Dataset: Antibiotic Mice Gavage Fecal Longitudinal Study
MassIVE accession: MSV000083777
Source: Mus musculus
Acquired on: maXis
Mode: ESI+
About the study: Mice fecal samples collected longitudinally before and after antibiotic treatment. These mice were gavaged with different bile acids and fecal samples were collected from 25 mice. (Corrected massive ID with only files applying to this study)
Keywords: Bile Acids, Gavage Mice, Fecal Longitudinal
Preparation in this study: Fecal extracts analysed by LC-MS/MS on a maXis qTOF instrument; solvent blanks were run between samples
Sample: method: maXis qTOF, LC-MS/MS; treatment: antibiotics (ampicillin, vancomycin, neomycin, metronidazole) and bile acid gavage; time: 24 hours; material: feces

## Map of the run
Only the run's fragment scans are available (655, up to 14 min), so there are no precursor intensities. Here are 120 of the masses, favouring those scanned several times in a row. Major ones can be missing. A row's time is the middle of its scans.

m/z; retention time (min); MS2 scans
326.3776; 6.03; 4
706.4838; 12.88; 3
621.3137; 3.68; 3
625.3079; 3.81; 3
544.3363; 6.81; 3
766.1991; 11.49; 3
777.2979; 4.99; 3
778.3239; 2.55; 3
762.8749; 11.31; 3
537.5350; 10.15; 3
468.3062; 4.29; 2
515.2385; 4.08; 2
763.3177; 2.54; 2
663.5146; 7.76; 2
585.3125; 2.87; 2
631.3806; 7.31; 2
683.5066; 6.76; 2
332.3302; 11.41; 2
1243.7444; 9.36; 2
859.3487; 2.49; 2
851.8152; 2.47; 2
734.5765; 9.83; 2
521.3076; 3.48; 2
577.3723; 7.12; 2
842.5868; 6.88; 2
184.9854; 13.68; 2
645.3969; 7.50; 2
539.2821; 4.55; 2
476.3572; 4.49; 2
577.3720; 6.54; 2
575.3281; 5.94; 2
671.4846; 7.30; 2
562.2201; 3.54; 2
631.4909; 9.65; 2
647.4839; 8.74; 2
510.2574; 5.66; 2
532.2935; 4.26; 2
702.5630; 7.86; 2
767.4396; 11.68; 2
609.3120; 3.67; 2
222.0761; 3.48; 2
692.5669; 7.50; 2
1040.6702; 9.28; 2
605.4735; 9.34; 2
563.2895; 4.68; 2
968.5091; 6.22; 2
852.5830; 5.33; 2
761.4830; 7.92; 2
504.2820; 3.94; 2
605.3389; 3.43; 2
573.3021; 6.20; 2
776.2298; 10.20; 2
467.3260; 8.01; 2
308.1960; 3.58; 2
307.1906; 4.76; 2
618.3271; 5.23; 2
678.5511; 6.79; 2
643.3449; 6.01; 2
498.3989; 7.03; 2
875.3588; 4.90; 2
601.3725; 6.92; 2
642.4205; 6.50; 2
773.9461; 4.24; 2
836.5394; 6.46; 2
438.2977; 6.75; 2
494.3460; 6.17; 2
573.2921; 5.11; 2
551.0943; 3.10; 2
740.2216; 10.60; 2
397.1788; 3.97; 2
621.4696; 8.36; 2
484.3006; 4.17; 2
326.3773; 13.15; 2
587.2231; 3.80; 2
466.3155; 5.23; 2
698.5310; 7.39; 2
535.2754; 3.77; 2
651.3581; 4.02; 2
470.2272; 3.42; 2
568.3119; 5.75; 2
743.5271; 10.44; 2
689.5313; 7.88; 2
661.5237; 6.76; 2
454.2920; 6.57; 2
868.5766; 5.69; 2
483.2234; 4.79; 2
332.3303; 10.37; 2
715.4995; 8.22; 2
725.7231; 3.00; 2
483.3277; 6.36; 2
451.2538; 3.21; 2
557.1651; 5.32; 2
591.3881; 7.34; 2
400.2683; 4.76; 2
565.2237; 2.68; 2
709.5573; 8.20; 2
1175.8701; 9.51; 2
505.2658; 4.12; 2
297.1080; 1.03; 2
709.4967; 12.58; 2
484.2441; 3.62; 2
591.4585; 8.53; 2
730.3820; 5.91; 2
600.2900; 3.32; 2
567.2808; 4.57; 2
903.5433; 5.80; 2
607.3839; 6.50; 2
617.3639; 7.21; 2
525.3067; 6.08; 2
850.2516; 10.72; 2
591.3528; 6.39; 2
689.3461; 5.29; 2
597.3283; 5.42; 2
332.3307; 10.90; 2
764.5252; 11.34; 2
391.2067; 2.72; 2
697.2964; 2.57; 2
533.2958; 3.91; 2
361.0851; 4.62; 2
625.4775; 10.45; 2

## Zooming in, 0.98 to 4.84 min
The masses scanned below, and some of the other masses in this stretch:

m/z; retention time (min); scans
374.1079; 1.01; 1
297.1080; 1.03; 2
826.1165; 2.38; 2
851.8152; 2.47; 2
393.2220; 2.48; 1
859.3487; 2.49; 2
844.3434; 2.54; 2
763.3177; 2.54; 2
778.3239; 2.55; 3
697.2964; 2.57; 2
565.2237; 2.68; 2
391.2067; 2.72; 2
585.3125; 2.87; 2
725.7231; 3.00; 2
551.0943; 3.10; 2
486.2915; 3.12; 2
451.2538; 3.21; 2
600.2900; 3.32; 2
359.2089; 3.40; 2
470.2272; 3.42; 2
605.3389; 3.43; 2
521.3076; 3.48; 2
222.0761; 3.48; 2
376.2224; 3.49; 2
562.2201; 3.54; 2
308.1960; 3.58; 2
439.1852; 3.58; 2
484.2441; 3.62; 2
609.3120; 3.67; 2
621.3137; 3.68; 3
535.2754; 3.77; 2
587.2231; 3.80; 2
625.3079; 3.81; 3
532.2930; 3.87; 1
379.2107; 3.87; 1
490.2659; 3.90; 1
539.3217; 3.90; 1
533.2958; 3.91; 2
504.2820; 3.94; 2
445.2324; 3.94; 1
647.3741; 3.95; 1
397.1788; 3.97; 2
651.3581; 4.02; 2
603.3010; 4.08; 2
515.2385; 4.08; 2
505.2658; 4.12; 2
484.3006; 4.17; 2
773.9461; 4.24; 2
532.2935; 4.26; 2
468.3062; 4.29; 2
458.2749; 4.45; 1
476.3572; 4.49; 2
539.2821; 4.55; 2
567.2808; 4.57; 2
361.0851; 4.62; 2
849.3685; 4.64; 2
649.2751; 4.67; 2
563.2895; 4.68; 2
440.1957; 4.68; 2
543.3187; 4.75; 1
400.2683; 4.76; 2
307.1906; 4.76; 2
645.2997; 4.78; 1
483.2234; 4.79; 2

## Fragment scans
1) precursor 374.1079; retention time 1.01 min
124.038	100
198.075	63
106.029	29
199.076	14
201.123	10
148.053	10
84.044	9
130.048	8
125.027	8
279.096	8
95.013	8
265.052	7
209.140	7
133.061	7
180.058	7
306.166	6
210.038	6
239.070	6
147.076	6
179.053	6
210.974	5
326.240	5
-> Tentative composition C15H20NO10+.

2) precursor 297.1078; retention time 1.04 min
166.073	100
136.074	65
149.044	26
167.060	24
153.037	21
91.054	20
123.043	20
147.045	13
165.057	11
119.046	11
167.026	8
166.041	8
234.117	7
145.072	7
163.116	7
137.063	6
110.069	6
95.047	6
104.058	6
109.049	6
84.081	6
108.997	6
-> Tentative composition C13H17N2O6+. The call may need more than this one scan.
Possible structures for C13H16N2O6 [M+H]+ (probability): NC(CC(=O)NC(Cc1ccc(O)cc1)C(=O)O)C(=O)O: 0.28; Aspartyltyrosine, NC(CC(=O)O)C(=O)NC(Cc1ccc(O)cc1)C(=O)O: 0.09; something else: 0.63
Peak formulas, by exact mass: 167.060 C11H7N2+; 166.073 C8H10N2O2+•; 165.057 C12H7N+•; 149.044 C5H9O5+; 147.045 C9H7O2+; 109.049 C3H9O4+; 91.054 C7H7+; 84.081 C5H10N+

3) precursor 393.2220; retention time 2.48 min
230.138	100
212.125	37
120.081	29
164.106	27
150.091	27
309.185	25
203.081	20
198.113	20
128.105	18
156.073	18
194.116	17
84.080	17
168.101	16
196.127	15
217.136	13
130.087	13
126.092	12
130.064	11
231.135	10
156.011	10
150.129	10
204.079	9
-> Fragments with one fitting formula: 150.091 C9H12NO+, 130.064 C9H8N+, 126.092 C7H12NO+, 120.081 C8H10N+, 84.080 C5H10N+. No confident formula. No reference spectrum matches.

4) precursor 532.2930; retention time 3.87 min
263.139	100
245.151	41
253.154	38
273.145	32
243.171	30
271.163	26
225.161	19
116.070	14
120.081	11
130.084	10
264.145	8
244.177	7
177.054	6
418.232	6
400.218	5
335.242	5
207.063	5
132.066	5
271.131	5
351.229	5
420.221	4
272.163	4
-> Tentative composition C26H46NO8S+. This scan alone may not settle the call. Much of the strong signal is not assigned to this ion.

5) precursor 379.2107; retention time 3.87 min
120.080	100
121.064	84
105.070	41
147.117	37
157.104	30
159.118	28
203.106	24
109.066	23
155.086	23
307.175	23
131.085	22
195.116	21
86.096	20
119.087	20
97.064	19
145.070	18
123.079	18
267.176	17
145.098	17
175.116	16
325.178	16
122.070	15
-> Fragments with one fitting formula: 155.086 C12H11+, 147.117 C11H15+, 131.085 C10H11+, 105.070 C8H9+, 86.096 C5H12N+. No confident formula. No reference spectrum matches.

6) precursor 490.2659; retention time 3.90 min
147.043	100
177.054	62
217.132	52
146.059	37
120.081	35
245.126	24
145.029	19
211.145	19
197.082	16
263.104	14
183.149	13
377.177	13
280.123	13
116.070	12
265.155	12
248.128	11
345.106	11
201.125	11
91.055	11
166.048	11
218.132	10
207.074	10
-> Ion C24H36N5O6+, likely [M+H]+ of C24H35N5O6; structure open. This scan alone may not settle the call.
Peak formulas, by exact mass: 280.123 C8H18N5O6+; 265.155 C14H21N2O3+; 263.104 C13H15N2O4+; 248.128 C14H18NO3+; 217.132 C11H15N5+•; 211.145 C11H19N2O2+; 201.125 C12H15N3+•; 197.082 C11H9N4+; 183.149 C10H19N2O+; 177.054 C10H9O3+; 166.048 C6H6N4O2+•; 147.043 C7H5N3O+•; 146.059 C7H6N4+•; 145.029 C9H5O2+; 120.081 C8H10N+; 116.070 C5H10NO2+; 91.055 C7H7+

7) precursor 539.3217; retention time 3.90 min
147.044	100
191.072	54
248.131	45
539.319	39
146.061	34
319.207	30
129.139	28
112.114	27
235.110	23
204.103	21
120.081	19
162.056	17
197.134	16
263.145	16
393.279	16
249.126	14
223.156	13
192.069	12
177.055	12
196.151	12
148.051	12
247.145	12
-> Ion C30H43N4O5+, likely [M+H]+ of C30H42N4O5; structure open. This scan alone may not settle the call.
Possible structures for C30H42N4O5 [M+H]+ (probability): COc1ccc(C=CC(=O)N2CCCCNCCCNC(c3ccc(O)cc3)CC(=O)NCCC2)cc1OC (in silico): 0.12; something else: 0.88
Peak formulas, by exact mass: 539.319 C30H43N4O5+ (precursor); 393.279 C27H37O2+; 249.126 C16H15N3+•; 248.131 C17H16N2+•; 247.145 C14H19N2O2+; 235.110 C15H13N3+•; 223.156 C13H21NO2+•; 177.055 C10H9O3+; 147.044 C9H7O2+; 129.139 C7H17N2+; 120.081 C8H10N+

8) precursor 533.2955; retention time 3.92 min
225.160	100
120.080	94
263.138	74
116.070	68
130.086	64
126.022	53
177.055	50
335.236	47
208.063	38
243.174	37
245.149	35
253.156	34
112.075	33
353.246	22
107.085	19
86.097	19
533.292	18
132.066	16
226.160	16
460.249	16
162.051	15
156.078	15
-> Tentative composition C27H41N4O7+.
Peak formulas, by exact mass: 533.292 C27H41N4O7+ (precursor); 353.246 C24H33O2+; 335.236 C24H31O+; 263.138 C14H19N2O3+; 253.156 C13H21N2O3+; 245.149 C11H21N2O4+; 243.174 C17H23O+; 226.160 C16H20N+; 225.160 C12H21N2O2+; 208.063 C13H8N2O+•; 162.051 C4H8N3O4+; 130.086 C6H12NO2+; 120.080 C8H10N+; 116.070 C5H10NO2+; 112.075 C6H10NO+; 107.085 C8H11+; 86.097 C5H12N+

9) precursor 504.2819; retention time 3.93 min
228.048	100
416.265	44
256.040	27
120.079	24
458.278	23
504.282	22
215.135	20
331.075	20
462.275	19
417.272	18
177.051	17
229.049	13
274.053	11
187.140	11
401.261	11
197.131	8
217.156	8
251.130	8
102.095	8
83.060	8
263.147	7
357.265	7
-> Losses from the precursor: CH2O2 to 458.278. Fragments with one fitting formula: 83.060 C4H7N2+. No confident formula. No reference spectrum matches.

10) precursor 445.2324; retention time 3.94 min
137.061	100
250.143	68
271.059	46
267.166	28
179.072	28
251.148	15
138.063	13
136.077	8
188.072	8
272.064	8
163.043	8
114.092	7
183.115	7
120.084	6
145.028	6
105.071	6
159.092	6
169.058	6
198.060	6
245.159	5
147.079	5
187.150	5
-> Ion C24H33N2O6+, likely [M+H]+ of C24H32N2O6; structure open.

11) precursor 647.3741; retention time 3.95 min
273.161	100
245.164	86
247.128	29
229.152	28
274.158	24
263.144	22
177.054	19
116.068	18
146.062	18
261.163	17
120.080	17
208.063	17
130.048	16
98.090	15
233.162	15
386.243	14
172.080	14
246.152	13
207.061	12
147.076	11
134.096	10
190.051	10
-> Fragments with one fitting formula: 147.076 C5H11N2O3+, 134.096 C9H12N+, 120.080 C8H10N+. No confident formula. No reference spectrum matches.

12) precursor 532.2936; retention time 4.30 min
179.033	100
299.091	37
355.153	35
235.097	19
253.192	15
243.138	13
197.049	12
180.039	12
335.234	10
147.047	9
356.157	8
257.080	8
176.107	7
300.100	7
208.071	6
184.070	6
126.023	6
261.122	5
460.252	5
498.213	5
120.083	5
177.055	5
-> Ion formula C26H46NO8S+; adduct and structure open. Likely class: Steroids and steroid derivatives. This scan alone may not settle the call.
Peak formulas, by exact mass: 460.252 C26H38NO4S+; 257.080 C15H13O4+; 243.138 C16H19O2+; 235.097 C13H15O4+; 179.033 C9H7O4+; 176.107 C11H14NO+; 147.047 C6H11O2S+; 120.083 C5H14NS+

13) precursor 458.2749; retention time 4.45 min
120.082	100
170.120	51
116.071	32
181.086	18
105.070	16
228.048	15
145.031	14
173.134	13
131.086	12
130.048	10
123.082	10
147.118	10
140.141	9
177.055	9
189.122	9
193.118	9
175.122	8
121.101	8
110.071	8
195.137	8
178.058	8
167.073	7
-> Tentative composition C23H40NO8+. The call may need more than this one scan.

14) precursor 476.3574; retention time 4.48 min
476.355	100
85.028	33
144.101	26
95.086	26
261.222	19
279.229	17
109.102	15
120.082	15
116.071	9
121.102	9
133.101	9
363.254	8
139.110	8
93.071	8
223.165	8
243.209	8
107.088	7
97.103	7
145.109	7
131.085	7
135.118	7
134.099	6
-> Tentative composition C25H50NO7+. This scan alone may not settle the call.

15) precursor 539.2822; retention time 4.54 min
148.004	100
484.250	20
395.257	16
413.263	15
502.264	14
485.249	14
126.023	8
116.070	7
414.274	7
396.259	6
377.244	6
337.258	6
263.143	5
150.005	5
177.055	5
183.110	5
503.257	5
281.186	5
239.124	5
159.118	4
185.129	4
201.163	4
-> Losses from the precursor: 3 H2O to 485.249. Fragments with one fitting formula: 116.070 C5H10NO2+. No confident formula. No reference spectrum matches.

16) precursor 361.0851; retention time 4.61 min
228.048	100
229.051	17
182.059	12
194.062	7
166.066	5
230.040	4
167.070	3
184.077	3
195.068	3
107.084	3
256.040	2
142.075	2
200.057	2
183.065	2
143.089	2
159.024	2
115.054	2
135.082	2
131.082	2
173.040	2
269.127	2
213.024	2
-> Ion C17H17N2O5S+, likely [M+H]+ of C17H16N2O5S; structure open.
Peak formulas, by exact mass: 228.048 C13H10NOS+

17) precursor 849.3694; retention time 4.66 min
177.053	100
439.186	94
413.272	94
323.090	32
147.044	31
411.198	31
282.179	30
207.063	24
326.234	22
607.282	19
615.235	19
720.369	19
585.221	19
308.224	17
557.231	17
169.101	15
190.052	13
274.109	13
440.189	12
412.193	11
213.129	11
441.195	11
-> Fragments with one fitting formula: 169.101 C13H13+. No confident formula. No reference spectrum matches.

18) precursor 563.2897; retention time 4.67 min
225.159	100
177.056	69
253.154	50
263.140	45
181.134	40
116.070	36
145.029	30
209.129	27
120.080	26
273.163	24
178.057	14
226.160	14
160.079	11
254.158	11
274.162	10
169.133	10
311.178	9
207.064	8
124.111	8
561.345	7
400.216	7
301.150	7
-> Fragments with one fitting formula: 120.080 C8H10N+, 116.070 C5H10NO2+. No confident formula. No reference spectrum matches.

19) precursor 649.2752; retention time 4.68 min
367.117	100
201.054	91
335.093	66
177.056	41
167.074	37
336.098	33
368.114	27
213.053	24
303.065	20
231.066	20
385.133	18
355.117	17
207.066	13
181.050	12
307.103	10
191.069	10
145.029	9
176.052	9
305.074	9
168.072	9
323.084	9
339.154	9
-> Ion C35H41N2O10+, likely [M+H]+ of C35H40N2O10; structure open.
Possible structures for C35H40N2O10 [M+H]+ (probability): COc1cc(C=CC(=O)NCCCCNC(=O)C=Cc2cc(OC)c3c(c2)C(CO)C(c2cc(OC)c(O)c(OC)c2)O3)ccc1O (in silico): 0.10; something else: 0.90
Peak formulas, by exact mass: 368.114 C20H18NO6+; 367.117 C21H19O6+; 355.117 C20H19O6+; 339.154 C16H23N2O6+; 336.098 C20H16O5+•; 335.093 C23H13NO2+•; 307.103 C12H19O9+; 303.065 C19H11O4+; 231.066 C16H9NO+•; 201.054 C12H9O3+; 181.050 C9H9O4+; 145.029 C9H5O2+

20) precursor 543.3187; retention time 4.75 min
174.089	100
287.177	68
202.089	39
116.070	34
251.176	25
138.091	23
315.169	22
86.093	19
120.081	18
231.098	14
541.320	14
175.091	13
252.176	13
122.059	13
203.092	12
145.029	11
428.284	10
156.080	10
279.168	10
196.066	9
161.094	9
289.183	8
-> Fragments with one fitting formula: 156.080 C11H10N+, 138.091 C8H12NO+, 120.081 C8H10N+, 116.070 C5H10NO2+. No confident formula. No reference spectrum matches.

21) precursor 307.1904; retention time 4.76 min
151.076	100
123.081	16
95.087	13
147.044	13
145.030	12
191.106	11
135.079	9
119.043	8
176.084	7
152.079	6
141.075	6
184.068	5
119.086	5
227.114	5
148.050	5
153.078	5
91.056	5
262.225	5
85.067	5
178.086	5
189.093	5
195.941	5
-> Tentative composition C18H27O4+.

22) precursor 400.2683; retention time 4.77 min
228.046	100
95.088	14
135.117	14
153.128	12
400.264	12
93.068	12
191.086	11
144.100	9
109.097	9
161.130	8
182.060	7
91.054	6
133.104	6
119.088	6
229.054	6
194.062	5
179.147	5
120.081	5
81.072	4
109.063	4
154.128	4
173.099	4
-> Tentative composition C21H38NO6+. This scan alone may not settle the call. Much of the strong signal is not assigned to this ion.

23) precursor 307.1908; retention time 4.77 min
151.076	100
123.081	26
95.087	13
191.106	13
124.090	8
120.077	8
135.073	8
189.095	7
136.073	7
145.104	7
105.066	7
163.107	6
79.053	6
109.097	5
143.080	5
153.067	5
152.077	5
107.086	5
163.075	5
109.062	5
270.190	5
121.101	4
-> Ion formula C18H27O4+; adduct and structure open. This scan alone may not settle the call.

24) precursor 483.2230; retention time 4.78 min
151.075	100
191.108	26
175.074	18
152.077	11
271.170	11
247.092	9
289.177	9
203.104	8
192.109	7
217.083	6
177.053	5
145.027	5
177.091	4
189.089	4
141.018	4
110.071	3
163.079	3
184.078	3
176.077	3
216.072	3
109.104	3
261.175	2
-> Tentative composition C24H35O10+. This ion alone may not settle the call.
Peak formulas, by exact mass: 271.170 C18H23O2+; 177.091 C11H13O2+; 175.074 C11H11O2+; 151.075 C9H11O2+; 145.027 C9H5O2+

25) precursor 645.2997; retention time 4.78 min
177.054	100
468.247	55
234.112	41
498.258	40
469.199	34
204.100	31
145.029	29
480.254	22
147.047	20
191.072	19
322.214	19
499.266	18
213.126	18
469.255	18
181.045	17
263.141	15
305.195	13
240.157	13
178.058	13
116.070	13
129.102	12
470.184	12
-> Fragments with one fitting formula: 129.102 C6H13N2O+, 116.070 C5H10NO2+. No confident formula. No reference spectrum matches.

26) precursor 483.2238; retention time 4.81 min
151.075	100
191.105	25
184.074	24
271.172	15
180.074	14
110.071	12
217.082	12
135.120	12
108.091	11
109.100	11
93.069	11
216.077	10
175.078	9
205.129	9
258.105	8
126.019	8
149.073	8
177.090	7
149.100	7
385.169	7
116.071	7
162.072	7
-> Tentative composition C24H35O10+. This scan alone may not settle the call.

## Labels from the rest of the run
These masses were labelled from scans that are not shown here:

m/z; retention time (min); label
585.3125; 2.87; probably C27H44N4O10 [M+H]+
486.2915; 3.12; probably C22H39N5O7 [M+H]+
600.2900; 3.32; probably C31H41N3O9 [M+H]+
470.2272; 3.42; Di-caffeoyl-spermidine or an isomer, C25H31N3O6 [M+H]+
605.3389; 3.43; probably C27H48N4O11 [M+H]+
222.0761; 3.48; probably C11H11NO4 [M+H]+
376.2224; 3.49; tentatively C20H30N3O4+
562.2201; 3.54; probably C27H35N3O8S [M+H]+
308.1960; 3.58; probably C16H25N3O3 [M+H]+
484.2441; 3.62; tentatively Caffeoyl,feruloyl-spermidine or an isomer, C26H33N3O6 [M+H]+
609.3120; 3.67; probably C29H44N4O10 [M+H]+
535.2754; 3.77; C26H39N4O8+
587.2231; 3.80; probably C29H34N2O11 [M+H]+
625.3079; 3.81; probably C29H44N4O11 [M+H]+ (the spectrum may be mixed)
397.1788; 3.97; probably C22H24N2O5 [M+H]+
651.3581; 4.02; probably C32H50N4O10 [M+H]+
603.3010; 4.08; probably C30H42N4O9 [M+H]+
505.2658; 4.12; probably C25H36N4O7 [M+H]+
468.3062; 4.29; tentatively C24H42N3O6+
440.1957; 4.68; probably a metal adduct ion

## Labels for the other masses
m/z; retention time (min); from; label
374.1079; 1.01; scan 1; tentatively C15H20NO10+
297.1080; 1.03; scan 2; tentatively C13H17N2O6+
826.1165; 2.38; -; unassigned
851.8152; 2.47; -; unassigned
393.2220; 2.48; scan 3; unassigned
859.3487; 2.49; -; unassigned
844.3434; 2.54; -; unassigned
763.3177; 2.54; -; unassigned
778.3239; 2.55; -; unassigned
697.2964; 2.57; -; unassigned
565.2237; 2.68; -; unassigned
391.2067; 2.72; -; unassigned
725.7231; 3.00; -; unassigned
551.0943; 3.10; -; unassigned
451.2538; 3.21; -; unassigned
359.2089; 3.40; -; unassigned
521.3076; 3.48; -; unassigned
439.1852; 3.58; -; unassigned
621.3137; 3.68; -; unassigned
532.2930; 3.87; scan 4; tentatively C26H46NO8S+ (the spectrum may be mixed)
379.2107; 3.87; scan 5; unassigned
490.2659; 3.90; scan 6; probably C24H35N5O6 [M+H]+
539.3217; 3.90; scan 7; probably C30H42N4O5 [M+H]+
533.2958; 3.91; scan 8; tentatively C27H41N4O7+
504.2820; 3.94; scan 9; unassigned
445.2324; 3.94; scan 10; probably C24H32N2O6 [M+H]+
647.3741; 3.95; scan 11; unassigned
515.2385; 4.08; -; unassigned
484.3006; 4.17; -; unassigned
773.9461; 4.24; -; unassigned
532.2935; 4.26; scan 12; probably C26H46NO8S+
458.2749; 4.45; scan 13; tentatively C23H40NO8+
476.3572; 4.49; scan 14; tentatively C25H50NO7+
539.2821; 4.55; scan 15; unassigned
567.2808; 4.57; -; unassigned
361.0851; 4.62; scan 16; probably C17H16N2O5S [M+H]+
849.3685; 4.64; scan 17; unassigned
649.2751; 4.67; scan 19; probably C35H40N2O10 [M+H]+
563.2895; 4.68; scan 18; unassigned
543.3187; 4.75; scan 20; unassigned
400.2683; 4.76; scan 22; tentatively C21H38NO6+ (the spectrum may be mixed)
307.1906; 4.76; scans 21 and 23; tentatively C18H27O4+
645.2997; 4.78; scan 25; unassigned
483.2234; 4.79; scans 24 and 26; tentatively C24H35O10+